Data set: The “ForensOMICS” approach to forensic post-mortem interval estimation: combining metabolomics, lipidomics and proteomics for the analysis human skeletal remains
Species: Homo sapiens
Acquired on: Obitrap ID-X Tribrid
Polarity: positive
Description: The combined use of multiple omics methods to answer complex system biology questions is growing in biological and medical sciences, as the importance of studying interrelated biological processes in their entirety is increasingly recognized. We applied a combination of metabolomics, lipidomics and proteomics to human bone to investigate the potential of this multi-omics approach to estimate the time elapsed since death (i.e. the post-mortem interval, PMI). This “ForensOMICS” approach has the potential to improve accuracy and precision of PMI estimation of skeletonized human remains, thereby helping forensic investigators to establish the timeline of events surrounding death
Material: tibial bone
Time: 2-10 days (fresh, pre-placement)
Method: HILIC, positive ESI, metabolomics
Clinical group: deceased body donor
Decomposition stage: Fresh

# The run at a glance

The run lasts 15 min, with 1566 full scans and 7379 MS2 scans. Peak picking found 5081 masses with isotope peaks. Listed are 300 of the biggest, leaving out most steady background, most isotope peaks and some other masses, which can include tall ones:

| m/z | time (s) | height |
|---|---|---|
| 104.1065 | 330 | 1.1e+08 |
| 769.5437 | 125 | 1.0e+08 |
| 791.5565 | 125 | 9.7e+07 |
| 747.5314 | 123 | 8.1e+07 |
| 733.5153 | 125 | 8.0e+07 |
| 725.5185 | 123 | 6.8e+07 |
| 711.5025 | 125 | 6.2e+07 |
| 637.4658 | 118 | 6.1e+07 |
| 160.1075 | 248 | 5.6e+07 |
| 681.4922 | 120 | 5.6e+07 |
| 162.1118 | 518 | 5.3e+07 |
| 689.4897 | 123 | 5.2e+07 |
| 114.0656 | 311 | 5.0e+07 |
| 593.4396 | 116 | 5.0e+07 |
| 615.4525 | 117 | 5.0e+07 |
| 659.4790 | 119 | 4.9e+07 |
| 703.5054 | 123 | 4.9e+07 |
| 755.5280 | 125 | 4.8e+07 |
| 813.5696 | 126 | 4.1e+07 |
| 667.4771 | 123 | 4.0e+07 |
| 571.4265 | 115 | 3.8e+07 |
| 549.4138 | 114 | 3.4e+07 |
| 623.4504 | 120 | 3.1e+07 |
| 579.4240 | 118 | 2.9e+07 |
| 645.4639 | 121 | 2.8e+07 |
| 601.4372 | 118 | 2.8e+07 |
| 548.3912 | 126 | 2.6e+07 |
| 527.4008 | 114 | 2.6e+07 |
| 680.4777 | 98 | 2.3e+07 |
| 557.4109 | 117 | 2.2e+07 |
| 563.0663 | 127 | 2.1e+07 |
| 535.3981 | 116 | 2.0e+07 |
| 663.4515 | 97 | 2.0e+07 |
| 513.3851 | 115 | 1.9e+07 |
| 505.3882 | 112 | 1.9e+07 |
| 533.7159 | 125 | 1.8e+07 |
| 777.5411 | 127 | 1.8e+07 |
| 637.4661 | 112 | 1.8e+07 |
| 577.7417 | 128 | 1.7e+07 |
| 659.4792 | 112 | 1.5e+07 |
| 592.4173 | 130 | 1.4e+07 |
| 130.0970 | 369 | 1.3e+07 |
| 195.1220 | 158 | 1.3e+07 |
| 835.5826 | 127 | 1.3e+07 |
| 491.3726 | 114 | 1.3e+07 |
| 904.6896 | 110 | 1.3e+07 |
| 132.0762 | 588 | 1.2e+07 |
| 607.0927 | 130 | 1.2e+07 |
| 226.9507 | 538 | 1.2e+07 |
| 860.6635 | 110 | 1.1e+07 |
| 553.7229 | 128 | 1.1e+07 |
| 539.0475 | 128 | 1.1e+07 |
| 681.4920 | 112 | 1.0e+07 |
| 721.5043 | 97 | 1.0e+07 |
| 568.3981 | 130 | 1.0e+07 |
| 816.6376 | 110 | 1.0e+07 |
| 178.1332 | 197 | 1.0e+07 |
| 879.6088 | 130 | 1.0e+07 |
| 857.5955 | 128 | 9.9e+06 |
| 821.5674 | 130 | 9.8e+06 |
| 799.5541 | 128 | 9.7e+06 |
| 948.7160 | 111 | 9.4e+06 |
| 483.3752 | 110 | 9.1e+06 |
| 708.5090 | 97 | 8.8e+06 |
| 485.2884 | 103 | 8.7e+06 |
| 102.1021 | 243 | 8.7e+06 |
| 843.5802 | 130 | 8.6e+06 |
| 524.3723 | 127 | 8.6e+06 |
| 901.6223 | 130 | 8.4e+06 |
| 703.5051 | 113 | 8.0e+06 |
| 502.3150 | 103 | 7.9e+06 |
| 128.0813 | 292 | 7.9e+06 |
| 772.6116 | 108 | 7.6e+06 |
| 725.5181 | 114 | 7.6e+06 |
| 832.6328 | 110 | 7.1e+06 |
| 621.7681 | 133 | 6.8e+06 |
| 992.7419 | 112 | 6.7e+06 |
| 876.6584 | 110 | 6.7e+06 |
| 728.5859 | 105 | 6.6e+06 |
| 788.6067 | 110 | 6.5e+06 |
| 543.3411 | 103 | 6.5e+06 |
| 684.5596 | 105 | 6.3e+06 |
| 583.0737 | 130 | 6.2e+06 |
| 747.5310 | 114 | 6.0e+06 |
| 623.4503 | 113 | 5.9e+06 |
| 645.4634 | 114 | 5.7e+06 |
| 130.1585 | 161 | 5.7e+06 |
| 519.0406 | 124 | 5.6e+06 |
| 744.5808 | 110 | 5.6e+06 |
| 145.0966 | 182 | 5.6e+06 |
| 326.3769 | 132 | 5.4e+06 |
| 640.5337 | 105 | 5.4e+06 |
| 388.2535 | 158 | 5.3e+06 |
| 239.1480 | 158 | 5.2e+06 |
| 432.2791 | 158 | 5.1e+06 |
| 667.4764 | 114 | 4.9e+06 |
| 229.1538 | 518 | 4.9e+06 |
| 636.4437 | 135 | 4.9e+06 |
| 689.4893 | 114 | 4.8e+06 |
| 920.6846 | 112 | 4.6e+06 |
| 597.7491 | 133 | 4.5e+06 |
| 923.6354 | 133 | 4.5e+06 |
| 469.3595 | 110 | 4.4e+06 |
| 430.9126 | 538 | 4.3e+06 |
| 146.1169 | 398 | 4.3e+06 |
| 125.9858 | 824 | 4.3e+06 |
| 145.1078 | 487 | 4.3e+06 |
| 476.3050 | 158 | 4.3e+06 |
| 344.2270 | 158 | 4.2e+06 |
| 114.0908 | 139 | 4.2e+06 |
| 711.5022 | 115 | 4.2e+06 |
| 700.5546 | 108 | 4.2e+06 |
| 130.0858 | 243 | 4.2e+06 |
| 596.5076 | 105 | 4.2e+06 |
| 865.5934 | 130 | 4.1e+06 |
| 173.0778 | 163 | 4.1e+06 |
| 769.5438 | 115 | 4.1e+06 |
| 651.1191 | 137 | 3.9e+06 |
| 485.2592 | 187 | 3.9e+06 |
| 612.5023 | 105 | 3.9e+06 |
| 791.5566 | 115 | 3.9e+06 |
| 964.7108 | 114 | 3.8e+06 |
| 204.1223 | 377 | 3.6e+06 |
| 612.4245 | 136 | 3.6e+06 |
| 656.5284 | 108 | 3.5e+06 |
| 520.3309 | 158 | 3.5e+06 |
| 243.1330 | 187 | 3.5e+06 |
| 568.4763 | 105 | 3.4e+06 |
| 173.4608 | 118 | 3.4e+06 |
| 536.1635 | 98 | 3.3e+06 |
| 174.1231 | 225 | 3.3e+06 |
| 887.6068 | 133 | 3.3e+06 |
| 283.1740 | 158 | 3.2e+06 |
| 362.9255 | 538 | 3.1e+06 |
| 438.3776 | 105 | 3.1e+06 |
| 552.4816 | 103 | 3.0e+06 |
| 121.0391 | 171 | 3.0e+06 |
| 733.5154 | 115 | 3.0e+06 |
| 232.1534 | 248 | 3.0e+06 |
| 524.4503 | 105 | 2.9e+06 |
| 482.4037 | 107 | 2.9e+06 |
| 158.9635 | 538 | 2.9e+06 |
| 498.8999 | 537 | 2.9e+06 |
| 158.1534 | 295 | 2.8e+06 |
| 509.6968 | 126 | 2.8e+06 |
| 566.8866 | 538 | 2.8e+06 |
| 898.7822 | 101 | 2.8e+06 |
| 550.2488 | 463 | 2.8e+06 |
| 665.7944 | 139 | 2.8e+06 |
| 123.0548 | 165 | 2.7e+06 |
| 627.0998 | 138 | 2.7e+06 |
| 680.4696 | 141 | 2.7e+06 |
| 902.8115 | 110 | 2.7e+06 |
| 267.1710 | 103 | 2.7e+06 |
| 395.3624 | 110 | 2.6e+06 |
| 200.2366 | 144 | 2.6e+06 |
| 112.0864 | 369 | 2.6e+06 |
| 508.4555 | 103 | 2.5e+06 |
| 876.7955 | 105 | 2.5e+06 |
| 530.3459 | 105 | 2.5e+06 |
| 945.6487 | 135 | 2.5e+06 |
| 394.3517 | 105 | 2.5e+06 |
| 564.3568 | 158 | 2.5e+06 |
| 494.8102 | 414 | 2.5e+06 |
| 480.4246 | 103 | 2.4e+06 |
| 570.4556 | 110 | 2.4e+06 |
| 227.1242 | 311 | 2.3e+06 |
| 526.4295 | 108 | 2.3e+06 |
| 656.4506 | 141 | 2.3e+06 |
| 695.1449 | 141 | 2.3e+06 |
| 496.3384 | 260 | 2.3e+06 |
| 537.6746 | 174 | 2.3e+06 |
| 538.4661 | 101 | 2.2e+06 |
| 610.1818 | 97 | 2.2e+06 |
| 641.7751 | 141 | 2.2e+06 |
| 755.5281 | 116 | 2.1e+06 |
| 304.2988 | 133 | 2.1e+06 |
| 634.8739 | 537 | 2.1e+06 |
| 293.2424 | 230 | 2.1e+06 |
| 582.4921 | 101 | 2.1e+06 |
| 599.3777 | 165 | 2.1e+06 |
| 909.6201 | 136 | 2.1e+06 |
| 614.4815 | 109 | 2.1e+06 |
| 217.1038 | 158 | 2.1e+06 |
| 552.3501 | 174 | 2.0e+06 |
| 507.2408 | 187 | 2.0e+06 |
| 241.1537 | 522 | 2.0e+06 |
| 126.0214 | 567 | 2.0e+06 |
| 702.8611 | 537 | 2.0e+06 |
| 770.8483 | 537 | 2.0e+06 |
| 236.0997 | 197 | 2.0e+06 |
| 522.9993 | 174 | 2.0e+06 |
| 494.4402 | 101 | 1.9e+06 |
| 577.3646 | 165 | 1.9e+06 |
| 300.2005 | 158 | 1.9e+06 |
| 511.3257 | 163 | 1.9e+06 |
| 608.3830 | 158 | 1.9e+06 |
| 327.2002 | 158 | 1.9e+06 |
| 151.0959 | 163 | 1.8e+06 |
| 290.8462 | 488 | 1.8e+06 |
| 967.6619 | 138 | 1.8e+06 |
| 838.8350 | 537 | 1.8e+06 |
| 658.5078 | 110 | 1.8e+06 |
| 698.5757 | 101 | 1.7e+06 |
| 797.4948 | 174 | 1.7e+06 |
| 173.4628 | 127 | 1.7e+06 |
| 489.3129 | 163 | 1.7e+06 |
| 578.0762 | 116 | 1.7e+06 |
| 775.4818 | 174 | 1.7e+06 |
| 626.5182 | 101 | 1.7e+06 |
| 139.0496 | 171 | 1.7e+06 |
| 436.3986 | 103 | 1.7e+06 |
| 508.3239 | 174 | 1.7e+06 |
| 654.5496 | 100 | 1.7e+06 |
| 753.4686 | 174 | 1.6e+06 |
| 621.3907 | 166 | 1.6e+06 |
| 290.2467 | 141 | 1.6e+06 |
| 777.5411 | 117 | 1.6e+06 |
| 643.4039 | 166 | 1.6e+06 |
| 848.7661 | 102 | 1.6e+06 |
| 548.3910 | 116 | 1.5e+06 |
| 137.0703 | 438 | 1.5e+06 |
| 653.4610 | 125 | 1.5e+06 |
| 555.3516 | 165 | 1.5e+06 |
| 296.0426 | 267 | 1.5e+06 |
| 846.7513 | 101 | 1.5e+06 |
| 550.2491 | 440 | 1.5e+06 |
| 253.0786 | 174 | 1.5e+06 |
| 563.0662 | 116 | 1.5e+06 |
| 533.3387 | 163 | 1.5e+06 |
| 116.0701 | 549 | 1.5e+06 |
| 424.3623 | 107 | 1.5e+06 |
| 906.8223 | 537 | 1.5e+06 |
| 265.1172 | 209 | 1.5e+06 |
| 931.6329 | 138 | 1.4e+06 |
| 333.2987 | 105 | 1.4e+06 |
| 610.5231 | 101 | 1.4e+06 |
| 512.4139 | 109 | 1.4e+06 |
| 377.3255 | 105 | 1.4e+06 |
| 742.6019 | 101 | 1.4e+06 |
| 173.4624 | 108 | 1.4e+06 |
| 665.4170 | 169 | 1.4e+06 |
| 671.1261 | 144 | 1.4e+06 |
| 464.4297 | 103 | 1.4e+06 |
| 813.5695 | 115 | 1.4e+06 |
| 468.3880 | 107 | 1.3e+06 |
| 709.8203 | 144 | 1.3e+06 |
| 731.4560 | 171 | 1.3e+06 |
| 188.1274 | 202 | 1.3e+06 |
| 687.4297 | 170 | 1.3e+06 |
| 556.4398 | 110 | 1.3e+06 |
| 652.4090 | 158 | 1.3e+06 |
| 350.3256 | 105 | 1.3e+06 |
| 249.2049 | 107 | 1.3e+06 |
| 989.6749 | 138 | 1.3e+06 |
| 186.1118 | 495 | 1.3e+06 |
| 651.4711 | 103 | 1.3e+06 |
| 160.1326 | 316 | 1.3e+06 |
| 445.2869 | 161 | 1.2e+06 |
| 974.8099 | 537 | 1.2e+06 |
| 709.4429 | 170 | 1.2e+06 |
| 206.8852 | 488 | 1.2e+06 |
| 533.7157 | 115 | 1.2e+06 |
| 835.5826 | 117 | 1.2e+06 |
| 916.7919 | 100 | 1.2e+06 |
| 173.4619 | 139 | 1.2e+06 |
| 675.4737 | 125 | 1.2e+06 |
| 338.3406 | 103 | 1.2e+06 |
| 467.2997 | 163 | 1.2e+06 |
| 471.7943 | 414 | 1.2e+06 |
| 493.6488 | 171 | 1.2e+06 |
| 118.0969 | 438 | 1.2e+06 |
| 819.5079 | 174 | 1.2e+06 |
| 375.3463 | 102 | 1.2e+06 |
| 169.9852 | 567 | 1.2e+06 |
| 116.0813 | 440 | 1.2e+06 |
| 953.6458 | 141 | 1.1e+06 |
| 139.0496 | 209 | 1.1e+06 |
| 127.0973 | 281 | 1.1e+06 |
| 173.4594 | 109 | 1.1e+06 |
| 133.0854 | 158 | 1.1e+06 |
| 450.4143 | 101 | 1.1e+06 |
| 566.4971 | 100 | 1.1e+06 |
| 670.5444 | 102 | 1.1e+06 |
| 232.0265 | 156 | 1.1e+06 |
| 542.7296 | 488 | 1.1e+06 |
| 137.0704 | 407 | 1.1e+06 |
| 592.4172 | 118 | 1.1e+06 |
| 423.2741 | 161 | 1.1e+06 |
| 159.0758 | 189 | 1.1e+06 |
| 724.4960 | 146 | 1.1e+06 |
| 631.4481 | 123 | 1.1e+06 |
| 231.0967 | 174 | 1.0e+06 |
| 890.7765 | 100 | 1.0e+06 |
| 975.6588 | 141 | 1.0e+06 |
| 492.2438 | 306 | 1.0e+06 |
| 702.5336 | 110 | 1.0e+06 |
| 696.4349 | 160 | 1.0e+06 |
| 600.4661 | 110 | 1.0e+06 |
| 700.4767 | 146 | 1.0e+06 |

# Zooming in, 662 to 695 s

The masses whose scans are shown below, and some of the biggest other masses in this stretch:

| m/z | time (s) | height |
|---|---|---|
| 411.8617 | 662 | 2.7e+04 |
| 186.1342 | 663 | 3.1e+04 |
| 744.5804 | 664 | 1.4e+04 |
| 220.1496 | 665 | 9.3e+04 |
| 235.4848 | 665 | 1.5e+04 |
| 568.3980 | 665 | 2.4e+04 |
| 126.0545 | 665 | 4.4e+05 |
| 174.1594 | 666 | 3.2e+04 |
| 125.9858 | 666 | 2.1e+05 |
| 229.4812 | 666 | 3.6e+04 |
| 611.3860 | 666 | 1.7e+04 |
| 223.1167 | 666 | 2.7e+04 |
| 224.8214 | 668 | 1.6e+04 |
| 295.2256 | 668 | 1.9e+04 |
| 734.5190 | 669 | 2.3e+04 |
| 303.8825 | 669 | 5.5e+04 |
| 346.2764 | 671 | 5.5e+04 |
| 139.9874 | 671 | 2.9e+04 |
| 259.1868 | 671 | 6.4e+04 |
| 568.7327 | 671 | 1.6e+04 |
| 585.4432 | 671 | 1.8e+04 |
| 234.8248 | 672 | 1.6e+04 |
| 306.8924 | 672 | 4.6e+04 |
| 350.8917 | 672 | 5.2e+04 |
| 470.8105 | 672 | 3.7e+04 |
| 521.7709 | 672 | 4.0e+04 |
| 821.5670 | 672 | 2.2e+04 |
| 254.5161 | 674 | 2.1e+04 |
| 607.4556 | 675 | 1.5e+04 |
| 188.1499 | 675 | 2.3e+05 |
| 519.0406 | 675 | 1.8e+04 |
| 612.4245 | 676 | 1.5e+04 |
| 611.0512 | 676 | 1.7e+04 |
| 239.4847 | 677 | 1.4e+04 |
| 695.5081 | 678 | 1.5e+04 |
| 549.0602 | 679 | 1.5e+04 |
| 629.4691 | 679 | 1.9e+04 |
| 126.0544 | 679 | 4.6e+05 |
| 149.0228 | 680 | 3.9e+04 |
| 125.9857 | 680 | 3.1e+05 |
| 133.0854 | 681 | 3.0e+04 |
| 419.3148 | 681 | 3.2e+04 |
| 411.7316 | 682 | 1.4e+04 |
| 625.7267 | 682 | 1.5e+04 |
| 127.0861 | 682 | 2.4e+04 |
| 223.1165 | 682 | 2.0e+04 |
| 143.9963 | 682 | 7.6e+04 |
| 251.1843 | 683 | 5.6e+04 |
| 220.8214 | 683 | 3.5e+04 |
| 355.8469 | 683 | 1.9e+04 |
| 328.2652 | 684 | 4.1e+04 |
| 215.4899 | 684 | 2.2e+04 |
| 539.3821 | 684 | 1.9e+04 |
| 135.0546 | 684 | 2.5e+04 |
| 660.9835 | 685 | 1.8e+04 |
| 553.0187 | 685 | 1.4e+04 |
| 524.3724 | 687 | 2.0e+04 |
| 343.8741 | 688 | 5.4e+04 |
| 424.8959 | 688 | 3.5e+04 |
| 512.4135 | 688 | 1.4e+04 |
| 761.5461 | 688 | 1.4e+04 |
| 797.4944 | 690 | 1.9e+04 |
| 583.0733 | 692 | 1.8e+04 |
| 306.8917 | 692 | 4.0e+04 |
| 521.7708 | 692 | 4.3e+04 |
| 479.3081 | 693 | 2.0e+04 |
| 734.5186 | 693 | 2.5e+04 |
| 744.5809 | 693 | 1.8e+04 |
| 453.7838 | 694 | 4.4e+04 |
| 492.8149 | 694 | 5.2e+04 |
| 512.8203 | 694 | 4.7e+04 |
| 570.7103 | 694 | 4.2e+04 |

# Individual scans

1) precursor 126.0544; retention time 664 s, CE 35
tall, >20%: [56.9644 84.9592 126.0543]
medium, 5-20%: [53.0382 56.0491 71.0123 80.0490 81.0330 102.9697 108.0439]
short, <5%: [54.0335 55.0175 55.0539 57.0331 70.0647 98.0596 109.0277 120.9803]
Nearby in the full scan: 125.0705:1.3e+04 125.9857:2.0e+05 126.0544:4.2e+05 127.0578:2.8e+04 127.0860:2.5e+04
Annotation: Precursor loses H2O to 108.0439, CH3NO to 81.0330, CH2O2 to 80.0490. Assigned ions: 71.0123 C3H3O2+, 53.0382 C4H5+. C6H8NO2+; most likely C6H7NO2 as [M+H]+. No structure assigned.

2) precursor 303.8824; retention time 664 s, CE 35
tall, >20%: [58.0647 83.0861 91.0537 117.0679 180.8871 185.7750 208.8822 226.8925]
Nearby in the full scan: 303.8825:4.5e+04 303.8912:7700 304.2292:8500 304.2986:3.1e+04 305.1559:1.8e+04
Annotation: Reads as inorganic or metal-containing ion. The spectrum may be mixed.

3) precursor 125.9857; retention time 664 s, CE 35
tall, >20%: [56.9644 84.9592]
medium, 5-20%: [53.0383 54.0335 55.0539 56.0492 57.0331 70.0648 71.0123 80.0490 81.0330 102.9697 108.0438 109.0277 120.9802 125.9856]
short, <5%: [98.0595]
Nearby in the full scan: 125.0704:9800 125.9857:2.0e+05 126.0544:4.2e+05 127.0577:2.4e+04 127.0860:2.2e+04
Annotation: Probably not a sample metabolite as such: calcium adduct ion, CaC3H4NO2+. The spectrum may be mixed.

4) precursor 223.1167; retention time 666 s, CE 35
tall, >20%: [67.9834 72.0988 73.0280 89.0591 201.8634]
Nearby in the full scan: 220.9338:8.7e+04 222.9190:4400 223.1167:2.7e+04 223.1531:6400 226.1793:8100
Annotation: Assigned ions: 89.0591 C4H9O2+, 73.0280 C3H5O2+. Best ion formula, uncertain: C9H19O6+.

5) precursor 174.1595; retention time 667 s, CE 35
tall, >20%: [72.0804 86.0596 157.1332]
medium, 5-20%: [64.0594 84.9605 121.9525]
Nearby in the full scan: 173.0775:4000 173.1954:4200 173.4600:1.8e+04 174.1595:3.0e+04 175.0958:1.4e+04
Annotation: Peaks explained: 157.1332 C8H17N2O+, 86.0596 C4H8NO+, 72.0804 C4H10N+. C8H20N3O+; most likely C8H19N3O as [M+H]+. No structure assigned.
Structure candidates for C8H19N3O [M+H]+, most likely first:
- N-[3-(4-aminobutylamino)propyl]formamide, NCCCCNCCCNC=O (in silico), p=9%
- NCCCCN(C=O)CCCN (in silico), p=6%
- NCCCNCCCCNC=O (in silico), p=3%
- other, p=82%

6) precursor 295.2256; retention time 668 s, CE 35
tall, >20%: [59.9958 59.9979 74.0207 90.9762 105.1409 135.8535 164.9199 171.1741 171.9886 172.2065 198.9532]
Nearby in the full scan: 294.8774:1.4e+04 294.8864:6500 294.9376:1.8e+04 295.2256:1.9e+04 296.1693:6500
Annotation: The ion is C18H31O3+. This scan alone may not settle the call. Much of the strong signal is not assigned to this ion. The spectrum may be mixed.

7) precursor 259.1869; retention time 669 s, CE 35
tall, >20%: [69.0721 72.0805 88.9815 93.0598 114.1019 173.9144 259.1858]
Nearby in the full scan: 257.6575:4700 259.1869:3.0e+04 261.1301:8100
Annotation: The ion is C10H23N6O2+. This scan alone may not settle the call.

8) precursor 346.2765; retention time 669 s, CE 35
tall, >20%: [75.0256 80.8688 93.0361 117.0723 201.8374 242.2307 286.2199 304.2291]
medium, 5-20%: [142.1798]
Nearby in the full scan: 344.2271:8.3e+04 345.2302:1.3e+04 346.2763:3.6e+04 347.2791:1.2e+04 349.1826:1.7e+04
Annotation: Precursor loses C3H6 to 304.2291. Tentative formulas, best first: C19H40NO2S+, score 0.11.

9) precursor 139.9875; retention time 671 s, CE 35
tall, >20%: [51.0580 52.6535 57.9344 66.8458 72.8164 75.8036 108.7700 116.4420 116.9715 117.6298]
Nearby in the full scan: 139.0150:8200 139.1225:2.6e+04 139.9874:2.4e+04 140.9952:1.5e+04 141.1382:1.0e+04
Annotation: Reads as inorganic or metal-containing ion. This scan alone may not settle the call.

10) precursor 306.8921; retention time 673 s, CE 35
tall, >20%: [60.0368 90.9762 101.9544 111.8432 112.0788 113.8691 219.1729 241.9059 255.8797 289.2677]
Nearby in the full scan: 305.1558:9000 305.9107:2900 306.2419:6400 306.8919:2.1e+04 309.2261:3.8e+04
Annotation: Reads as inorganic or metal-containing ion. This scan alone may not settle the call.

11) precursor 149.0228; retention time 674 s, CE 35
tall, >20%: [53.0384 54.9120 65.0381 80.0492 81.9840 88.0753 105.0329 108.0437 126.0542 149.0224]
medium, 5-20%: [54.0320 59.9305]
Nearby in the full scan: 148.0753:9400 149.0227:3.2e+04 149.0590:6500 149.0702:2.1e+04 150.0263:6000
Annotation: Precursor loses CO2 to 105.0329. The ion is C8H5O3+. This scan alone may not settle the call. Much of the strong signal is not assigned to this ion.

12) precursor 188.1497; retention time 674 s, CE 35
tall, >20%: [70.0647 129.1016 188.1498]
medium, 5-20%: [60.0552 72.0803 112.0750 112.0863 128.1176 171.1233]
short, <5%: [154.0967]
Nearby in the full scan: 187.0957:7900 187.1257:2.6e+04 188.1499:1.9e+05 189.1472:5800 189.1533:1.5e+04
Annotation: Precursor loses NH3 to 171.1233. Fragments: 171.1233 C7H15N4O+, 129.1016 C6H13N2O+, 70.0647 C4H8N+. Tentatively 2-amino-5-(diaminomethylideneamino)-N-methylpentanamide, CNC(=O)C(N)CCCN=C(N)N (C7H17N5O, [M+H]+). Class: Carboxylic acids and derivatives.
Structure candidates for C7H17N5O [M+H]+, most likely first:
- 2-amino-5-(diaminomethylideneamino)-N-methylpentanamide, CNC(=O)C(N)CCCN=C(N)N, p=63%
- other, p=37%

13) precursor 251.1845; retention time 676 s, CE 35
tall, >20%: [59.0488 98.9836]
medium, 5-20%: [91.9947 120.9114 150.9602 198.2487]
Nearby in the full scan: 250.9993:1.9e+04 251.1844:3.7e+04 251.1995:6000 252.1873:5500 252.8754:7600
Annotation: Best ion formula, uncertain: C12H27O5+. This scan alone may not settle the call. Much of the strong signal is not assigned to this ion.

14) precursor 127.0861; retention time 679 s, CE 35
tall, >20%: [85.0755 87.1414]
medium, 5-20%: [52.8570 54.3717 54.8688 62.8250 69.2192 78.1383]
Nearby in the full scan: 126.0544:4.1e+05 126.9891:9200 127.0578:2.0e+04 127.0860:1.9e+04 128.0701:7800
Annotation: Precursor loses C2H2O to 85.0755. The ion is C6H11N2O+. This scan alone may not settle the call. The spectrum may be mixed.

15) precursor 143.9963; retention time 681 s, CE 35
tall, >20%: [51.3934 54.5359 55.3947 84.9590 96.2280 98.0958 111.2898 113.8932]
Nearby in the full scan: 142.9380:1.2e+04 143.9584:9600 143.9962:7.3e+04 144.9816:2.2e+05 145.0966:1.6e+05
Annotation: Reads as inorganic or metal-containing ion. This scan alone may not settle the call.

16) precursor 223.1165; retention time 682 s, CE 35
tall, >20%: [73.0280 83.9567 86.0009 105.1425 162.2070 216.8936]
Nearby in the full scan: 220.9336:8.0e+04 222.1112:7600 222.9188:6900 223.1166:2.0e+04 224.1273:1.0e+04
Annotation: The ion is C9H19O6+. This scan alone may not settle the call.

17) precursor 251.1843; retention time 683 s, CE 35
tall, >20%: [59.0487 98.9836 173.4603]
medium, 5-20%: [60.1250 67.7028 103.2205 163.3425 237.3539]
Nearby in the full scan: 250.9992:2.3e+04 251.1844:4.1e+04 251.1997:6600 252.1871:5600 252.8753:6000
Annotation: The ion is C12H27O5+. This scan alone may not settle the call. Much of the strong signal is not assigned to this ion.

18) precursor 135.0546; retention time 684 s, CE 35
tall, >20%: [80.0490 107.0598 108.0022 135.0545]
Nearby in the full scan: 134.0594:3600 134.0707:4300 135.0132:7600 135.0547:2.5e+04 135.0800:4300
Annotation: Peaks explained: 107.0598 C6H7N2+, 80.0490 C5H6N+. The ion is C7H7N2O+.

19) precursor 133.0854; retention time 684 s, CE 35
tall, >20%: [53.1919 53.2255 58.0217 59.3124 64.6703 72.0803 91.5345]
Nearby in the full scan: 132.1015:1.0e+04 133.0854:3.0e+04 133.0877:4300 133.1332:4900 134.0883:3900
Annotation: The ion is C6H13O3+. This scan alone may not settle the call. Much of the strong signal is not assigned to this ion.

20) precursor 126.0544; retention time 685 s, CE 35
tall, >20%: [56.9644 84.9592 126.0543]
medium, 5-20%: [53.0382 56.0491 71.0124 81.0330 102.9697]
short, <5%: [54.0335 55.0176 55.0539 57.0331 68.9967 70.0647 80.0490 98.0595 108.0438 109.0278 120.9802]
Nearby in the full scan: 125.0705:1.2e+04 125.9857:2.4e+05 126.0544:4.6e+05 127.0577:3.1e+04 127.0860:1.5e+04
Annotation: Precursor loses H2O to 108.0438, CH3NO to 81.0330, CH2O2 to 80.0490. Assigned product ions: 81.0330 C5H5O+, 71.0124 C3H3O2+, 53.0382 C4H5+. C6H8NO2+; most likely C6H7NO2 as [M+H]+. No structure assigned.

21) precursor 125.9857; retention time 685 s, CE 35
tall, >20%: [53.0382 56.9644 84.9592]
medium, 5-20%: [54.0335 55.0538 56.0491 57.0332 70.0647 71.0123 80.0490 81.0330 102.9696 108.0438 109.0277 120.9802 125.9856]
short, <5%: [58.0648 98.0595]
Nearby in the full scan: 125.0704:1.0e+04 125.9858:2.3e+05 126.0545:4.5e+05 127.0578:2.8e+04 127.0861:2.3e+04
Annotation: Probably not a sample metabolite as such: calcium adduct ion, CaC3H4NO2+. The spectrum may be mixed.

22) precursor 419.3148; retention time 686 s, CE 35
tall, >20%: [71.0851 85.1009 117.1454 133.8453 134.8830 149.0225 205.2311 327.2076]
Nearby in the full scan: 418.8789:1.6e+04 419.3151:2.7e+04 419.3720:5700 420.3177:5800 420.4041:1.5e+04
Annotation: The ion is C26H43O4+. Class: Benzene and substituted derivatives. This scan alone may not settle the call.
Structure candidates for C26H42O4 [M+H]+, most likely first:
- Diisononyl phthalate, CC(C)CCCCCCOC(=O)c1ccccc1C(=O)OCCCCCCC(C)C, p=19%
- Octyl decyl phthalate, CCCCCCCCCCOC(=O)c1ccccc1C(=O)OCCCCCCCC, p=4%
- CC(C)CCCCCCCCCCCOC(=O)c1ccccc1C(=O)OCC(C)C, p=3%
- other, p=74%

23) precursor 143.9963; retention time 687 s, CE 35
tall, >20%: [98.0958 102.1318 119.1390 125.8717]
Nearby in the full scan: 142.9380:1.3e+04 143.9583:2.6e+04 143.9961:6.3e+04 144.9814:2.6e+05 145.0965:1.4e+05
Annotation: Reads as inorganic or metal-containing ion. This scan alone may not settle the call.

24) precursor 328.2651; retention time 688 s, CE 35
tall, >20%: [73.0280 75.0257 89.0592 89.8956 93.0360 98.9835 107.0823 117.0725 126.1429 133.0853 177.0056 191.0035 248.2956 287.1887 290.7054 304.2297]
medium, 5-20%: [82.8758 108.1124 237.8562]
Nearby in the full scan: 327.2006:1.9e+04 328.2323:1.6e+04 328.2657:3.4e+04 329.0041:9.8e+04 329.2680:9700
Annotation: Best ion formula, uncertain: C19H38NOS+. Another ion of the same compound would help confirm this. Much of the strong signal is not assigned to this ion.

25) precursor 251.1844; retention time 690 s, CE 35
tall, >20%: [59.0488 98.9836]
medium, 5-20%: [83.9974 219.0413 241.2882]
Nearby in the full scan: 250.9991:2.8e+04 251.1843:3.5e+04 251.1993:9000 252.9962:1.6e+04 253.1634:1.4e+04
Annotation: The ion is C12H27O5+. This scan alone may not settle the call. Much of the strong signal is not assigned to this ion. The spectrum may be mixed.

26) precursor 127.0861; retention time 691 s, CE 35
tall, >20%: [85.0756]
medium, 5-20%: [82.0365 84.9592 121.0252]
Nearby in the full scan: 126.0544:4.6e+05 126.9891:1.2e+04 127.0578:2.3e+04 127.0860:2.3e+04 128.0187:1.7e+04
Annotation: The ion is C6H11N2O+.

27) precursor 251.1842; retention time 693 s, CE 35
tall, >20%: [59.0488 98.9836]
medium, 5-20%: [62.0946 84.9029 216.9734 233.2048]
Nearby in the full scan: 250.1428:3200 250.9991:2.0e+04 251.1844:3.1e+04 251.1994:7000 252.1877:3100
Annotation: The ion is C12H27O5+. This scan alone may not settle the call. Much of the strong signal is not assigned to this ion.

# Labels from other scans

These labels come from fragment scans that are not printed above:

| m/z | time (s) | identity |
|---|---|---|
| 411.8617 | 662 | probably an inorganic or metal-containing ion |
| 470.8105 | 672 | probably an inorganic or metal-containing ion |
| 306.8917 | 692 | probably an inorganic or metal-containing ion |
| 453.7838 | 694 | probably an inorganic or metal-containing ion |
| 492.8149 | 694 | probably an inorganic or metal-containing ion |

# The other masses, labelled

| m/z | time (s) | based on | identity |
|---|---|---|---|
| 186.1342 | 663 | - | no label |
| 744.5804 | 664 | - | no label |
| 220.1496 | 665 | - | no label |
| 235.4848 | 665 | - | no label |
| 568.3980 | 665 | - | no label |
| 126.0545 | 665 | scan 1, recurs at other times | probably C6H7NO2 [M+H]+ (perhaps background, or a peak's tail) |
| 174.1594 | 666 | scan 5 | probably C8H19N3O [M+H]+ |
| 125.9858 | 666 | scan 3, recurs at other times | probably a calcium adduct ion (perhaps background, or a peak's tail) |
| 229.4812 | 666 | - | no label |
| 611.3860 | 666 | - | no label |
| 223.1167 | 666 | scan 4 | tentatively C9H19O6+ |
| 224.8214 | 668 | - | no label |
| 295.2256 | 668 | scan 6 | probably C18H31O3+ (the spectrum may be mixed) |
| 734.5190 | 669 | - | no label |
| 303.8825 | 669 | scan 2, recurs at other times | probably an inorganic or metal-containing ion (perhaps background, or a peak's tail) |
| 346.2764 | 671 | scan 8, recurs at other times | no label (perhaps background, or a peak's tail) |
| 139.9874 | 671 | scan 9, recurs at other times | probably an inorganic or metal-containing ion (perhaps background, or a peak's tail) |
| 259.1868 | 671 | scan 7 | probably C10H23N6O2+ |
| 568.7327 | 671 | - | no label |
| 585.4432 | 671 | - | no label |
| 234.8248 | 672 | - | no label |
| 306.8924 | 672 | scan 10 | probably an inorganic or metal-containing ion |
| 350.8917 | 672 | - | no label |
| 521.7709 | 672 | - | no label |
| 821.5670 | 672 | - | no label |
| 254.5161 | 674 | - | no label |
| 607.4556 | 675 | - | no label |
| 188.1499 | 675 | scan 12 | tentatively 2-amino-5-(diaminomethylideneamino)-N-methylpentanamide, C7H17N5O [M+H]+ |
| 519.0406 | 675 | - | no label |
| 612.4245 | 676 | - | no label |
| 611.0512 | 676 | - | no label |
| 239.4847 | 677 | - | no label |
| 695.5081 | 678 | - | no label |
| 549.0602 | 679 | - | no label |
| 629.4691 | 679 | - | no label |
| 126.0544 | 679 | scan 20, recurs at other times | probably C6H7NO2 [M+H]+ (perhaps background, or a peak's tail) |
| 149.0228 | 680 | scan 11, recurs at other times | probably C8H5O3+ (the spectrum may be mixed) (perhaps background, or a peak's tail) |
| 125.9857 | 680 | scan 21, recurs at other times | probably a calcium adduct ion (perhaps background, or a peak's tail) |
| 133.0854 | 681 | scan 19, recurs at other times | probably C6H13O3+ (the spectrum may be mixed) (perhaps background, or a peak's tail) |
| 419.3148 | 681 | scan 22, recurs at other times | probably C26H43O4+ (perhaps background, or a peak's tail) |
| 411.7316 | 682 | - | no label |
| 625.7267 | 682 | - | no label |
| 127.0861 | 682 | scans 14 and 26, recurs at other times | probably C6H11N2O+ (the spectrum may be mixed) (perhaps background, or a peak's tail) |
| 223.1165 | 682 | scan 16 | probably C9H19O6+ |
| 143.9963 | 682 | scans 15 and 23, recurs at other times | probably an inorganic or metal-containing ion (perhaps background, or a peak's tail) |
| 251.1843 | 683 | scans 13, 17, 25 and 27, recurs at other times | tentatively C12H27O5+ (the spectrum may be mixed) (perhaps background, or a peak's tail) |
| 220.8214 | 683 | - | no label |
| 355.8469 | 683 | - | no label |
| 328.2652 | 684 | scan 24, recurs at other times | tentatively C19H38NOS+ (the spectrum may be mixed) (perhaps background, or a peak's tail) |
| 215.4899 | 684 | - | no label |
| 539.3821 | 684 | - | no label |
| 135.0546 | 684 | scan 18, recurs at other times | C7H7N2O+ (perhaps background, or a peak's tail) |
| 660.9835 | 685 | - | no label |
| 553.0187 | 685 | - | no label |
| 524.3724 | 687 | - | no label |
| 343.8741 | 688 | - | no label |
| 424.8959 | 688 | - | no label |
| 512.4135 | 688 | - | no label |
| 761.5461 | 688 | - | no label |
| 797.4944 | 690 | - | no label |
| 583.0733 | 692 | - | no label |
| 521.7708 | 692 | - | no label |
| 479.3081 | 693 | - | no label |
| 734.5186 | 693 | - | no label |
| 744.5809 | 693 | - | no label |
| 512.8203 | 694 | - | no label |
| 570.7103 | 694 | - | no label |